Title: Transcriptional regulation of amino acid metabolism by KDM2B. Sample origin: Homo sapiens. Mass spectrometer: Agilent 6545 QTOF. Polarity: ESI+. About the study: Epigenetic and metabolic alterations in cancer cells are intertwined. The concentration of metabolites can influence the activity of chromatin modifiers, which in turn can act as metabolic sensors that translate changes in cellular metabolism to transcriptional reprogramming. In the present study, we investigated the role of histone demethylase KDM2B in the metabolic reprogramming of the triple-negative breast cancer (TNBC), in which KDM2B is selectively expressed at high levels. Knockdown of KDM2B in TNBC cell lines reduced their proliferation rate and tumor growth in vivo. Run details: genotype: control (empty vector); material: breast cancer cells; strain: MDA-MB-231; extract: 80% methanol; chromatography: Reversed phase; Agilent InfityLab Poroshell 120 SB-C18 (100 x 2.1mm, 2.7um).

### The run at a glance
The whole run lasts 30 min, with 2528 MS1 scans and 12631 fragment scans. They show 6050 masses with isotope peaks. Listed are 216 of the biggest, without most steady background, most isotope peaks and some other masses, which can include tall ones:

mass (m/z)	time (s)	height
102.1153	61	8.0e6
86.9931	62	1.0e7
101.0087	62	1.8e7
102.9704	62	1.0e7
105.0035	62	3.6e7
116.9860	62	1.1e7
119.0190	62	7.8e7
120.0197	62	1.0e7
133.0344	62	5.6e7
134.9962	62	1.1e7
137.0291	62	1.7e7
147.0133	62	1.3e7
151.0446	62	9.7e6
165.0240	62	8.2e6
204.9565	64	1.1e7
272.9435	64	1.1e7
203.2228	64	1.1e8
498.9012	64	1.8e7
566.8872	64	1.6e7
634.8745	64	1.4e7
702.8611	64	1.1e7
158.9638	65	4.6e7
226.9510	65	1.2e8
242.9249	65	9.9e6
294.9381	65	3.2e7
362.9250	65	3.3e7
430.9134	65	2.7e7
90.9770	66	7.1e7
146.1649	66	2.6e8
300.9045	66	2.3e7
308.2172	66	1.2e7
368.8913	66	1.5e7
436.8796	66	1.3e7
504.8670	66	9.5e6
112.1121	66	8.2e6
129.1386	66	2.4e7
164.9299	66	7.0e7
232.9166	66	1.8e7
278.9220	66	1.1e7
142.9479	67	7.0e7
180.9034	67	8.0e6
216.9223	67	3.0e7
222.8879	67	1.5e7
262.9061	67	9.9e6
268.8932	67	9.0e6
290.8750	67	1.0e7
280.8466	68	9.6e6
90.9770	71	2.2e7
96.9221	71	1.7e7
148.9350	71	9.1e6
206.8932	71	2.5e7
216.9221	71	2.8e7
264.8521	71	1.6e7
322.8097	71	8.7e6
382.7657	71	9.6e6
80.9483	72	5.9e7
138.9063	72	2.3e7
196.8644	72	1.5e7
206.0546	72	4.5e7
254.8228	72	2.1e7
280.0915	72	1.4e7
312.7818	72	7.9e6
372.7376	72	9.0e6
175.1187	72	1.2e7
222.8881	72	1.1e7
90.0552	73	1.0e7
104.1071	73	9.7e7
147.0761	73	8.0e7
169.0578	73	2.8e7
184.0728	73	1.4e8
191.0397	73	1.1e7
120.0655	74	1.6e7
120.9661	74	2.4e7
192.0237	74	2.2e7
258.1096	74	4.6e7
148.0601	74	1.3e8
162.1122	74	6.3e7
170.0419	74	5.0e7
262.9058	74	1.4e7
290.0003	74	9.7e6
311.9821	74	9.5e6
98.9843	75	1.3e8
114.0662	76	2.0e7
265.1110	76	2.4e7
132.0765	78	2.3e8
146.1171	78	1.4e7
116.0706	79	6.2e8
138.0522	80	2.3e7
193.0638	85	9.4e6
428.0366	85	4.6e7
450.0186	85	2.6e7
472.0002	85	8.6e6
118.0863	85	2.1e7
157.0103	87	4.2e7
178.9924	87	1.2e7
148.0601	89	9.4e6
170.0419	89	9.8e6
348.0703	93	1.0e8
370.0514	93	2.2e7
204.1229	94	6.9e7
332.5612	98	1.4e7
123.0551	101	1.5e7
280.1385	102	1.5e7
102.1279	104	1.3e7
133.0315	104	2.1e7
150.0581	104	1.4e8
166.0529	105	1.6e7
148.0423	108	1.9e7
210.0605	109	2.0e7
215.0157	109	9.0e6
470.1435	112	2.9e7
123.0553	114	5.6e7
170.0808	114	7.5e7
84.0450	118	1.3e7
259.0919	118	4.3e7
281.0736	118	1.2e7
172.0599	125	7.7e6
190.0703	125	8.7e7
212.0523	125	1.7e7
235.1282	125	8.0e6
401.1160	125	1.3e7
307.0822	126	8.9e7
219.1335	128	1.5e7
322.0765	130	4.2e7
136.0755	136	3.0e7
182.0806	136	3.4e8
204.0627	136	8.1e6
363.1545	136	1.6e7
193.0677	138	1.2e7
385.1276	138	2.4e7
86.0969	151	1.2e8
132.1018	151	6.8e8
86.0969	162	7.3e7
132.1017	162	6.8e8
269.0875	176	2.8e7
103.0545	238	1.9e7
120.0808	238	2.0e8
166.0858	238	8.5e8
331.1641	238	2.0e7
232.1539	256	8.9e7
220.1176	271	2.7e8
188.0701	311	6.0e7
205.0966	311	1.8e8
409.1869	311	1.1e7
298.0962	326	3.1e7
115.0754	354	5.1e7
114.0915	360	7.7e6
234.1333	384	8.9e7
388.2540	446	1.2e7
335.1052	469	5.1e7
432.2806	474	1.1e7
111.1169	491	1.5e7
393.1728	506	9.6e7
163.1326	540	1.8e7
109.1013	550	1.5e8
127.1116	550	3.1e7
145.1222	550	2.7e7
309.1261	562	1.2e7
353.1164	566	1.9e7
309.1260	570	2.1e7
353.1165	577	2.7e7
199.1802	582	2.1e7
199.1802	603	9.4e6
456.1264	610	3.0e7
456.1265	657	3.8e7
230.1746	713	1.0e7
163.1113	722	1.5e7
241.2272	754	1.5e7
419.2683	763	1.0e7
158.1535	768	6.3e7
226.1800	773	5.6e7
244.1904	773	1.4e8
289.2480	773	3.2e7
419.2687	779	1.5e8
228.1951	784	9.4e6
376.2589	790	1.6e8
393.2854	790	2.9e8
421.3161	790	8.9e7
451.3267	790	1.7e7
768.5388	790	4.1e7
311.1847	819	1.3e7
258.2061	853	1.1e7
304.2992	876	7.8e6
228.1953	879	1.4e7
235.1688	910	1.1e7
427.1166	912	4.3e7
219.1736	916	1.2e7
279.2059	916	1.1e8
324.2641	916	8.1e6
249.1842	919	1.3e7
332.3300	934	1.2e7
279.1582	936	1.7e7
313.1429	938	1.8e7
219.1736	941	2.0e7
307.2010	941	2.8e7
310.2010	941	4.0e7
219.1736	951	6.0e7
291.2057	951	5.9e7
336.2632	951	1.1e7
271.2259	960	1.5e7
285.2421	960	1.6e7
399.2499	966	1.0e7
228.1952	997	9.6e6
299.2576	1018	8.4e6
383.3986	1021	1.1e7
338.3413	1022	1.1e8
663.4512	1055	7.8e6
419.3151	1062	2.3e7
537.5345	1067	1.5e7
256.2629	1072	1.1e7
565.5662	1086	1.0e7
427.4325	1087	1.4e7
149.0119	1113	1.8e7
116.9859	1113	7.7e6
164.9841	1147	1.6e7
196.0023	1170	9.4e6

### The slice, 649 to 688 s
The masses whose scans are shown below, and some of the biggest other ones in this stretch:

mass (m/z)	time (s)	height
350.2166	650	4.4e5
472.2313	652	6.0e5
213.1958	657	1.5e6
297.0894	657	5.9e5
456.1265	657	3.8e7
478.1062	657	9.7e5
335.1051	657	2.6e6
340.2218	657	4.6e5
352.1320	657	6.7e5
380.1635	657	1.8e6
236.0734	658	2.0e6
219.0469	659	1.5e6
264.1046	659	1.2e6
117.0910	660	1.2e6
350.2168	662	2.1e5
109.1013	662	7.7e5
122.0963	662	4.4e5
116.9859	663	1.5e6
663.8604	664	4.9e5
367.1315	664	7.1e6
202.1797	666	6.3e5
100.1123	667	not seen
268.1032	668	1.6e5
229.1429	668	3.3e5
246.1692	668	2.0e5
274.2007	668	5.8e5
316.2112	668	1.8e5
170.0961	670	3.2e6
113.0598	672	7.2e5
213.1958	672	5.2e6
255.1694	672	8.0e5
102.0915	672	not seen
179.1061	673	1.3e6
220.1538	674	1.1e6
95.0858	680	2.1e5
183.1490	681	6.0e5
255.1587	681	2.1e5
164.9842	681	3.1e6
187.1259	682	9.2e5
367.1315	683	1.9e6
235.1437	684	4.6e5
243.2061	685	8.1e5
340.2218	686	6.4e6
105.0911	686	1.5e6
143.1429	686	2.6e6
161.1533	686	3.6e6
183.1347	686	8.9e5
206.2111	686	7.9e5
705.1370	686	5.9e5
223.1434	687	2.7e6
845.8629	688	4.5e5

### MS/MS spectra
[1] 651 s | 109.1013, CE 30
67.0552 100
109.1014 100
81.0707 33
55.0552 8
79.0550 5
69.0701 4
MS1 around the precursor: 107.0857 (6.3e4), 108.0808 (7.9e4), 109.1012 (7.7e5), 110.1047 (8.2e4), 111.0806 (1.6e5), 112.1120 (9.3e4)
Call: The ion is C8H13+.
Fragment ions:
- 109.1014 = C8H13+ precursor
- 81.0707 = C6H9+ loss of C2H4
- 79.0550 = C6H7+ loss of C2H6
- 67.0552 = C5H7+ loss of C3H6
- 55.0552 = C4H7+ loss of C4H6

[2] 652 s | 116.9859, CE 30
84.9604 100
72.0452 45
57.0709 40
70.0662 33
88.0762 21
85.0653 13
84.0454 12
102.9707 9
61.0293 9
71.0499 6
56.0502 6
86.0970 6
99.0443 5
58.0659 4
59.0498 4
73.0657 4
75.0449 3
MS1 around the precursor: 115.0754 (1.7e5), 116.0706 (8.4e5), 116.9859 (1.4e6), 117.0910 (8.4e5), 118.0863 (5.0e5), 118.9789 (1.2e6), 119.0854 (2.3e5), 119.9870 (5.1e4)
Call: Neutral losses: CH4O to 84.9604. Formula: undetermined. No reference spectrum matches.

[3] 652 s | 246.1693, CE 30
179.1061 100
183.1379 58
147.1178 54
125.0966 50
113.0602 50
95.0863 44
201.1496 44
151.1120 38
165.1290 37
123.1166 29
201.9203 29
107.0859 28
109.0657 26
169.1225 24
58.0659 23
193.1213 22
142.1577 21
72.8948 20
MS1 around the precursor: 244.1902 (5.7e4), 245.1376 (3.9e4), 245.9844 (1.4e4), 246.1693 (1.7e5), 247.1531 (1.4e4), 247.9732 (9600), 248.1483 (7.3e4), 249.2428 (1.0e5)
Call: The ion is C12H24NO4+.
Fragment ions:
- 201.1496 = C11H21O3+ loss of CH3NO
- 183.1379 = C11H19O2+ loss of CH5NO2
- 169.1225 = C10H17O2+ loss of C2H7NO2
- 151.1120 = C10H15O+
- 147.1178 = C11H15+
- 125.0966 = C8H13O+
- 123.1166 = C9H15+
- 113.0602 = C6H9O2+
- 109.0657 = C7H9O+
- 107.0859 = C8H11+
- 95.0863 = C7H11+

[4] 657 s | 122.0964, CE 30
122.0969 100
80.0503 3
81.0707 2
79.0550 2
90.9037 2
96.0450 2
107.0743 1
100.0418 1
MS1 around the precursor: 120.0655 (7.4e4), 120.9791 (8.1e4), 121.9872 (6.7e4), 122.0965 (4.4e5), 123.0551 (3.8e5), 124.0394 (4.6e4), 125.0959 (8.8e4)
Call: The ion is C8H12N+.
Fragment ions:
- 122.0969 = C8H12N+ precursor
- 81.0707 = C6H9+ loss of C2H3N
- 80.0503 = C5H6N+ loss of C3H6
- 79.0550 = C6H7+ loss of C2H5N

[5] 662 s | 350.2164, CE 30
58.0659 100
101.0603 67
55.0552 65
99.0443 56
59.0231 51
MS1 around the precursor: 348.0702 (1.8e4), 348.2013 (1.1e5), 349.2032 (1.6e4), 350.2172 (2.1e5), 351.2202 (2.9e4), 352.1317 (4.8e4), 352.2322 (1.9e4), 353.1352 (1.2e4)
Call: The ion is C16H32NO7+.
Chance of each structure:
- C=CC(=O)OCCOCCOCCOCCOCCOCCNC as [M+H]+: 0.13
- Heliconol C, O=C(O)CCCCCCCCC1OC2(O)CCC(O)C2(O)C1O as [M+NH4]+: 0.03
- not listed: 0.84
Fragment ions:
- 101.0603 = C5H9O2+
- 99.0443 = C5H7O2+
- 58.0659 = C3H8N+
- 55.0552 = C4H7+

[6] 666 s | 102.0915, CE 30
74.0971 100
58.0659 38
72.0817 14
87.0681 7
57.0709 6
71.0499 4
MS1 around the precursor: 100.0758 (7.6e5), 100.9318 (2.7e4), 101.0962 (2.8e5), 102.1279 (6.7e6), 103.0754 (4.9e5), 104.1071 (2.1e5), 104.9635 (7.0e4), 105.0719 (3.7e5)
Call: The ion is C5H12NO+.
Fragment ions:
- 74.0971 = C4H12N+ loss of CO
- 72.0817 = C4H10N+ loss of CH2O
- 58.0659 = C3H8N+ loss of C2H4O
- 57.0709 = C4H9+ loss of CH3NO

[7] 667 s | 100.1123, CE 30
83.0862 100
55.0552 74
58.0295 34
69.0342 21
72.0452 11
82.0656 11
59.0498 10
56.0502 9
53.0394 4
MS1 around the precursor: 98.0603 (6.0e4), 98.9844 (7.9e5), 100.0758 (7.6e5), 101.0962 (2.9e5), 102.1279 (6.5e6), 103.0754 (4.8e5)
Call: The ion is C6H14N+.
Fragment ions:
- 83.0862 = C6H11+ loss of NH3
- 56.0502 = C3H6N+ loss of C3H8
- 55.0552 = C4H7+ loss of C2H7N
- 53.0394 = C4H5+

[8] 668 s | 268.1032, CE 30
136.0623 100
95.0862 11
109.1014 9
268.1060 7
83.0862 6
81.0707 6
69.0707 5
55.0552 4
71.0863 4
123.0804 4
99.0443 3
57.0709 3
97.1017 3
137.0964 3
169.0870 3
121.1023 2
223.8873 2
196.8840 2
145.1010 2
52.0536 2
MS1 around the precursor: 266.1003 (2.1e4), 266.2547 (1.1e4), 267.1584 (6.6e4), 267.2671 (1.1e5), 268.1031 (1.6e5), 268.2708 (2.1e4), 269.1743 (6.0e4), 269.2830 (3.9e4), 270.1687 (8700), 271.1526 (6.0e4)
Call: Likely Adenosine, Nc1ncnc2c1ncn2C1OC(CO)C(O)C1O or a close isomer (C10H13N5O4, [M+H]+). Likely class: Purine nucleosides.
Chance of each structure for C10H13N5O4 [M+H]+:
- Adenosine, Nc1ncnc2c1ncn2C1OC(CO)C(O)C1O: 0.39
- not listed: 0.61
Fragment ions:
- 268.1060 = C10H14N5O4+ precursor
- 136.0623 = C5H6N5+
- 95.0862 = C7H11+
- 83.0862 = C6H11+
- 81.0707 = C6H9+
- 69.0707 = C5H9+
- 55.0552 = C4H7+

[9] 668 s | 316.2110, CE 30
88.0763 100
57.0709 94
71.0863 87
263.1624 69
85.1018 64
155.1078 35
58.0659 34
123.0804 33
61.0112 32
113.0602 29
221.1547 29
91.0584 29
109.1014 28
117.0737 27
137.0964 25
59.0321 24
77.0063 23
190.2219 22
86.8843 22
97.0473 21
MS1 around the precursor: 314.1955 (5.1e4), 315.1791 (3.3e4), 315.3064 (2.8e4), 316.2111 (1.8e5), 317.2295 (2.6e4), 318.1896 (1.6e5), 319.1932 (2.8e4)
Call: The ion is C16H30NO5+.
Fragment ions:
- 221.1547 = C14H21O2+
- 155.1078 = C9H15O2+
- 137.0964 = C9H13O+
- 123.0804 = C8H11O+
- 113.0602 = C6H9O2+
- 109.1014 = C8H13+
- 88.0763 = C4H10NO+
- 85.1018 = C6H13+
- 71.0863 = C5H11+
- 58.0659 = C3H8N+
- 57.0709 = C4H9+

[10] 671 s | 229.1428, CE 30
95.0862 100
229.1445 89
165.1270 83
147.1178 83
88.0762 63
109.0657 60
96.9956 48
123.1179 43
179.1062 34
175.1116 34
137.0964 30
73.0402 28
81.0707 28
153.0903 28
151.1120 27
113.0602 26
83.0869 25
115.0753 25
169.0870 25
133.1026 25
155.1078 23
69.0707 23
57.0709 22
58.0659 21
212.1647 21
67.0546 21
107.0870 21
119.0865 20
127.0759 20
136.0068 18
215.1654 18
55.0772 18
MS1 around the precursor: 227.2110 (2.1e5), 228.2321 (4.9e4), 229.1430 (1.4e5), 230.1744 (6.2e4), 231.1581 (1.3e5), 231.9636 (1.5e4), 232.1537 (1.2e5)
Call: C12H21O4+; most likely C12H20O4 as [M+H]+. No structure assigned.
Fragment ions:
- 229.1445 = C12H21O4+ precursor
- 175.1116 = C12H15O+ loss of 3 H2O
- 169.0870 = C9H13O3+ loss of C3H8O
- 165.1270 = C11H17O+ loss of CH2O2 + H2O
- 155.1078 = C9H15O2+ loss of C3H6O2
- 151.1120 = C10H15O+ loss of C2H6O3
- 147.1178 = C11H15+
- 137.0964 = C9H13O+ loss of C3H8O3
- 133.1026 = C10H13+
- 127.0759 = C7H11O2+
- 123.1179 = C9H15+
- 119.0865 = C9H11+
- 115.0753 = C6H11O2+
- 113.0602 = C6H9O2+
- 109.0657 = C7H9O+
- 95.0862 = C7H11+
- 81.0707 = C6H9+
- 69.0707 = C5H9+
- 67.0546 = C5H7+
- 57.0709 = C4H9+

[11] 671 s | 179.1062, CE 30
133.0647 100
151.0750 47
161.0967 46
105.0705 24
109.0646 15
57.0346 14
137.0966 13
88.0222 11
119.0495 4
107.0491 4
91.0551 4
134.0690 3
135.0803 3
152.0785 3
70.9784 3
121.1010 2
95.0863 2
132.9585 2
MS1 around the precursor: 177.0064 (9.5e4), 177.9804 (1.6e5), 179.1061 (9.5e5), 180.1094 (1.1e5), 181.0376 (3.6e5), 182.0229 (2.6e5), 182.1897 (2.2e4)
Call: C11H15O2+; most likely C11H14O2 as [M+H]+. No structure assigned.
Fragment ions:
- 161.0967 = C11H13O+ loss of H2O
- 151.0750 = C9H11O2+ loss of C2H4
- 137.0966 = C9H13O+ loss of C2H2O
- 133.0647 = C9H9O+ loss of C2H6O
- 119.0495 = C8H7O+ loss of C3H8O
- 109.0646 = C7H9O+ loss of C4H6O
- 105.0705 = C8H9+ loss of C3H6O2
- 57.0346 = C3H5O+

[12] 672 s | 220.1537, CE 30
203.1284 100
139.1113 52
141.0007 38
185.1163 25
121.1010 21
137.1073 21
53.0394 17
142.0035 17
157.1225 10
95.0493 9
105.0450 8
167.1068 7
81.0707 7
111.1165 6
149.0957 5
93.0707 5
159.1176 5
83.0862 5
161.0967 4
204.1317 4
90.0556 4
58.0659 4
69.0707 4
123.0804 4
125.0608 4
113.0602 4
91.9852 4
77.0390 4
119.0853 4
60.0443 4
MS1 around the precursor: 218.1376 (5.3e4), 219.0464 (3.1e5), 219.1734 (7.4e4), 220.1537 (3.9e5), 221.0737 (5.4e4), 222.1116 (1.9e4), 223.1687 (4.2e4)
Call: C10H22NO4+; most likely C10H18O4 as [M+NH4]+. No structure assigned.
Chance of each structure for C10H18O4 [M+NH4]+:
- Sebacic acid, O=C(O)CCCCCCCCC(=O)O: 0.06
- not listed: 0.94
Fragment ions:
- 203.1284 = C10H19O4+ loss of NH3
- 167.1068 = C10H15O2+ loss of 2 H2O + NH3
- 157.1225 = C9H17O2+ loss of CH5NO2
- 149.0957 = C10H13O+
- 139.1113 = C9H15O+
- 121.1010 = C9H13+
- 111.1165 = C8H15+
- 95.0493 = C6H7O+
- 93.0707 = C7H9+
- 83.0862 = C6H11+
- 81.0707 = C6H9+
- 53.0394 = C4H5+

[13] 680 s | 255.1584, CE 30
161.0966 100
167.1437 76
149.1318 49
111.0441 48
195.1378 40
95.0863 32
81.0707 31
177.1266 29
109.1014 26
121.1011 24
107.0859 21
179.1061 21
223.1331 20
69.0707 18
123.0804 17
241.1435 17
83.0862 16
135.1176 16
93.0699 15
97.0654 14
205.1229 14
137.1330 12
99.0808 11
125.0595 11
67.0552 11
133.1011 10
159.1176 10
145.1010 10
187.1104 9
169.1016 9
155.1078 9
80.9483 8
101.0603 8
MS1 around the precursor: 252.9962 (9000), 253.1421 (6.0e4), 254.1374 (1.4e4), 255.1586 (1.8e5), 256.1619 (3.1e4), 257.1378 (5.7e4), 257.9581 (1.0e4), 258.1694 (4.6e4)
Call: The ion is C14H23O4+.
Fragment ions:
- 241.1435 = C13H21O4+ loss of CH2
- 223.1331 = C13H19O3+ loss of CH4O
- 205.1229 = C13H17O2+
- 195.1378 = C12H19O2+ loss of C2H4O2
- 169.1016 = C13H13+
- 167.1437 = C11H19O+ loss of C3H4O3
- 161.0966 = C11H13O+
- 159.1176 = C12H15+
- 155.1078 = C9H15O2+
- 145.1010 = C11H13+
- 137.1330 = C10H17+
- 135.1176 = C10H15+
- 133.1011 = C10H13+
- 125.0595 = C7H9O2+
- 123.0804 = C8H11O+
- 121.1011 = C9H13+
- 111.0441 = C6H7O2+
- 109.1014 = C8H13+
- 107.0859 = C8H11+
- 101.0603 = C5H9O2+
- 99.0808 = C6H11O+
- 97.0654 = C6H9O+
- 95.0863 = C7H11+
- 93.0699 = C7H9+
- 83.0862 = C6H11+
- 81.0707 = C6H9+
- 69.0707 = C5H9+
- 67.0552 = C5H7+

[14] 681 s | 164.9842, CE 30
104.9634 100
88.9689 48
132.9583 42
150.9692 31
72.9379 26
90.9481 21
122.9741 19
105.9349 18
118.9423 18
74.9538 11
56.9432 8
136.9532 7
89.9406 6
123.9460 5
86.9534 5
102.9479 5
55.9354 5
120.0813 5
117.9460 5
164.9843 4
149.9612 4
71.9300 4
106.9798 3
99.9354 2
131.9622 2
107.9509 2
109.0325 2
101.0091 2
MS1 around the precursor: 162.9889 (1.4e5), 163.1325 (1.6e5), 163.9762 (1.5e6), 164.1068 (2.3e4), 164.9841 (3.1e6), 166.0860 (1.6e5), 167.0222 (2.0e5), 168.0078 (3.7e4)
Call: Likely inorganic or metal-containing ion.

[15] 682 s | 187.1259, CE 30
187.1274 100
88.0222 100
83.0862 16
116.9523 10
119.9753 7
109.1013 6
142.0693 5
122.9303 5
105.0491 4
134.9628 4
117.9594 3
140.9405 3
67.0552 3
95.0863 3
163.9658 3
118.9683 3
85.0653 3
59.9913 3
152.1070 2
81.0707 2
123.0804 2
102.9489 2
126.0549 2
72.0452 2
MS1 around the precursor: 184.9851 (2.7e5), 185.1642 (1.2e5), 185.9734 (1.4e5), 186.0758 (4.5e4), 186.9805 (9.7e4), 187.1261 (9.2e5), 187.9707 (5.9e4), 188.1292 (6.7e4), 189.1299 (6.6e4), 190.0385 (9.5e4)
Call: [M+H]+ of C9H18N2S; best candidate, uncertain: 3-cyclohexyl-1,1-dimethylthiourea, CN(C)C(=S)NC1CCCCC1.
Chance of each structure for C9H18N2S [M+H]+:
- 3-cyclohexyl-1,1-dimethylthiourea, CN(C)C(=S)NC1CCCCC1: 0.61
- not listed: 0.39
Fragment ions:
- 187.1274 = C9H19N2S+ precursor
- 142.0693 = C7H12NS+ loss of C2H7N
- 109.1013 = C8H13+ loss of CH6N2S
- 105.0491 = C3H9N2S+ loss of C6H10
- 88.0222 = C3H6NS+ loss of C6H13N
- 83.0862 = C6H11+

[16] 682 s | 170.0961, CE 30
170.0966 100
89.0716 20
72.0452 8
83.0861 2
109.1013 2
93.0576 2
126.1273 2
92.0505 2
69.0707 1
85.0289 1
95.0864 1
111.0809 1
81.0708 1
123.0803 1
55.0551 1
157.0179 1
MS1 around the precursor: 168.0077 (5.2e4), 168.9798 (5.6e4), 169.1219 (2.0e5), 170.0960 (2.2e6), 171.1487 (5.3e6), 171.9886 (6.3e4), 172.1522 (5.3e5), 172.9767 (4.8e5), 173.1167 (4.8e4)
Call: The ion is C12H12N+.

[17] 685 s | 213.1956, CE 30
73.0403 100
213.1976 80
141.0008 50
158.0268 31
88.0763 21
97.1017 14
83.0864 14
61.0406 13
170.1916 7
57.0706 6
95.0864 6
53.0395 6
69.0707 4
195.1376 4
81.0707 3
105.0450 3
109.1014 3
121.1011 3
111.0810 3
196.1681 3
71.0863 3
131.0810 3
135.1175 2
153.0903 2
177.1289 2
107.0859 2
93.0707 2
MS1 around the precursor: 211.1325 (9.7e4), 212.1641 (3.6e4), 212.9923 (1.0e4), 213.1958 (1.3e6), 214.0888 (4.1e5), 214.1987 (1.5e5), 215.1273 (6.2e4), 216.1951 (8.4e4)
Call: C12H25N2O+; most likely C12H24N2O as [M+H]+. No structure assigned.
Chance of each structure for C12H24N2O [M+H]+:
- CCCCCCCCC=CCNC(N)=O (in silico): 0.11
- 5-nonyl-4,5-dihydro-1,3-oxazol-2-amine, CCCCCCCCCC1CN=C(N)O1: 0.03
- not listed: 0.86
Fragment ions:
- 213.1976 = C12H25N2O+ precursor
- 170.1916 = C11H24N+ loss of HNCO
- 97.1017 = C7H13+
- 95.0864 = C7H11+
- 88.0763 = C4H10NO+
- 83.0864 = C6H11+
- 73.0403 = C2H5N2O+
- 69.0707 = C5H9+
- 57.0706 = C4H9+
- 53.0395 = C4H5+

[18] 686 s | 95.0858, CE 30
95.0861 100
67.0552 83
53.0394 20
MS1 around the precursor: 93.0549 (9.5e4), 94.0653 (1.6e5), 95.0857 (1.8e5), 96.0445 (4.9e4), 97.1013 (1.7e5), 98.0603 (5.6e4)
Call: Tentative composition C7H11+.
Fragment ions:
- 95.0861 = C7H11+ precursor
- 67.0552 = C5H7+ loss of C2H4
- 53.0394 = C4H5+ loss of C3H6

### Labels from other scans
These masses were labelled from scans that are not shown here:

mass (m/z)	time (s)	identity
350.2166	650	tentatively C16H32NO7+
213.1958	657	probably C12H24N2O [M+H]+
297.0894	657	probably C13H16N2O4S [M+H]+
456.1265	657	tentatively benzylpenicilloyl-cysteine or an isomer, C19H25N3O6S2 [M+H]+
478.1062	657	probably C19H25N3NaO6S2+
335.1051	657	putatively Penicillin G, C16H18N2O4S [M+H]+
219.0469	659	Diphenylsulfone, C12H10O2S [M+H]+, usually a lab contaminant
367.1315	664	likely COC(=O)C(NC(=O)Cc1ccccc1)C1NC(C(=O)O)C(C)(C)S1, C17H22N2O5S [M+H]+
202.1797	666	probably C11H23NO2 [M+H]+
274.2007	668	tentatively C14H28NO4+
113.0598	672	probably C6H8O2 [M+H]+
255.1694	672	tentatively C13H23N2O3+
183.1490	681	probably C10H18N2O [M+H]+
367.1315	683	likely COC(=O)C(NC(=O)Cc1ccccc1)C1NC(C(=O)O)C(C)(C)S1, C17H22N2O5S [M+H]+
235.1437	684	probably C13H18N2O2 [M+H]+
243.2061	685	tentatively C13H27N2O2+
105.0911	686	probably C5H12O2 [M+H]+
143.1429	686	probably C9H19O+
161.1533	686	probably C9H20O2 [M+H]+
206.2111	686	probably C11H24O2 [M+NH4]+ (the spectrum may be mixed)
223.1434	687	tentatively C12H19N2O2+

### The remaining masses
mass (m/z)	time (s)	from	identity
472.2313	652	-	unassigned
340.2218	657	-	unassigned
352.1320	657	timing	probably [M+NH4]+ of the molecule that gives 335.1051 (putatively Penicillin G)
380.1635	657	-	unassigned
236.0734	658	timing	probably [M+NH4]+ of the molecule that gives 219.0469 (Diphenylsulfone), usually a lab contaminant
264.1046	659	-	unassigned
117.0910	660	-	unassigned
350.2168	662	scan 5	C16H32NO7+
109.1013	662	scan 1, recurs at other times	C8H13+ (perhaps background, or a peak's tail)
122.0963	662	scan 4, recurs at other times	C8H12N+ (perhaps background, or a peak's tail)
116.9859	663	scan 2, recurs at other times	unassigned (perhaps background, or a peak's tail)
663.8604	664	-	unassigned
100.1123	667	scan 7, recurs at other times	C6H14N+ (not in the survey scan, so doubtful) (perhaps background, or a peak's tail)
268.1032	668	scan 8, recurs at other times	likely Adenosine or an isomer, C10H13N5O4 [M+H]+ (perhaps background, or a peak's tail)
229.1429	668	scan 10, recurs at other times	probably C12H20O4 [M+H]+ (perhaps background, or a peak's tail)
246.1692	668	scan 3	C12H24NO4+
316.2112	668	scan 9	C16H30NO5+
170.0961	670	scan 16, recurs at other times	probably C12H12N+ (perhaps background, or a peak's tail)
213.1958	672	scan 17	probably C12H24N2O [M+H]+
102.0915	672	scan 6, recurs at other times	C5H12NO+ (not in the survey scan, so doubtful) (perhaps background, or a peak's tail)
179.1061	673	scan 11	probably C11H14O2 [M+H]+
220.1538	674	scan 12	probably C10H18O4 [M+NH4]+
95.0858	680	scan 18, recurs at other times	tentatively C7H11+ (perhaps background, or a peak's tail)
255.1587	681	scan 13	C14H23O4+
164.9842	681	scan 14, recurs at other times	probably an inorganic or metal-containing ion (perhaps background, or a peak's tail)
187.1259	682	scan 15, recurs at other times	tentatively 3-cyclohexyl-1,1-dimethylthiourea, C9H18N2S [M+H]+ (perhaps background, or a peak's tail)
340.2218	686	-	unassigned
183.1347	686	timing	probably [M+Na]+ of the molecule that gives 161.1533 (C9H20O2)
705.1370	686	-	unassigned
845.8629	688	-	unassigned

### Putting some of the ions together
- At 657 s, 2 masses probably come from one molecule, putatively Penicillin G (C16H18N2O4S): 335.1051 [M+H]+ and 352.1320 [M+NH4]+.
- At 659 s, 2 masses probably come from one molecule, Diphenylsulfone (C12H10O2S), usually a lab contaminant: 219.0469 [M+H]+ and 236.0734 [M+NH4]+.
- At 686 s, 2 masses probably come from one molecule, C9H20O2: 161.1533 [M+H]+ and 183.1347 [M+Na]+.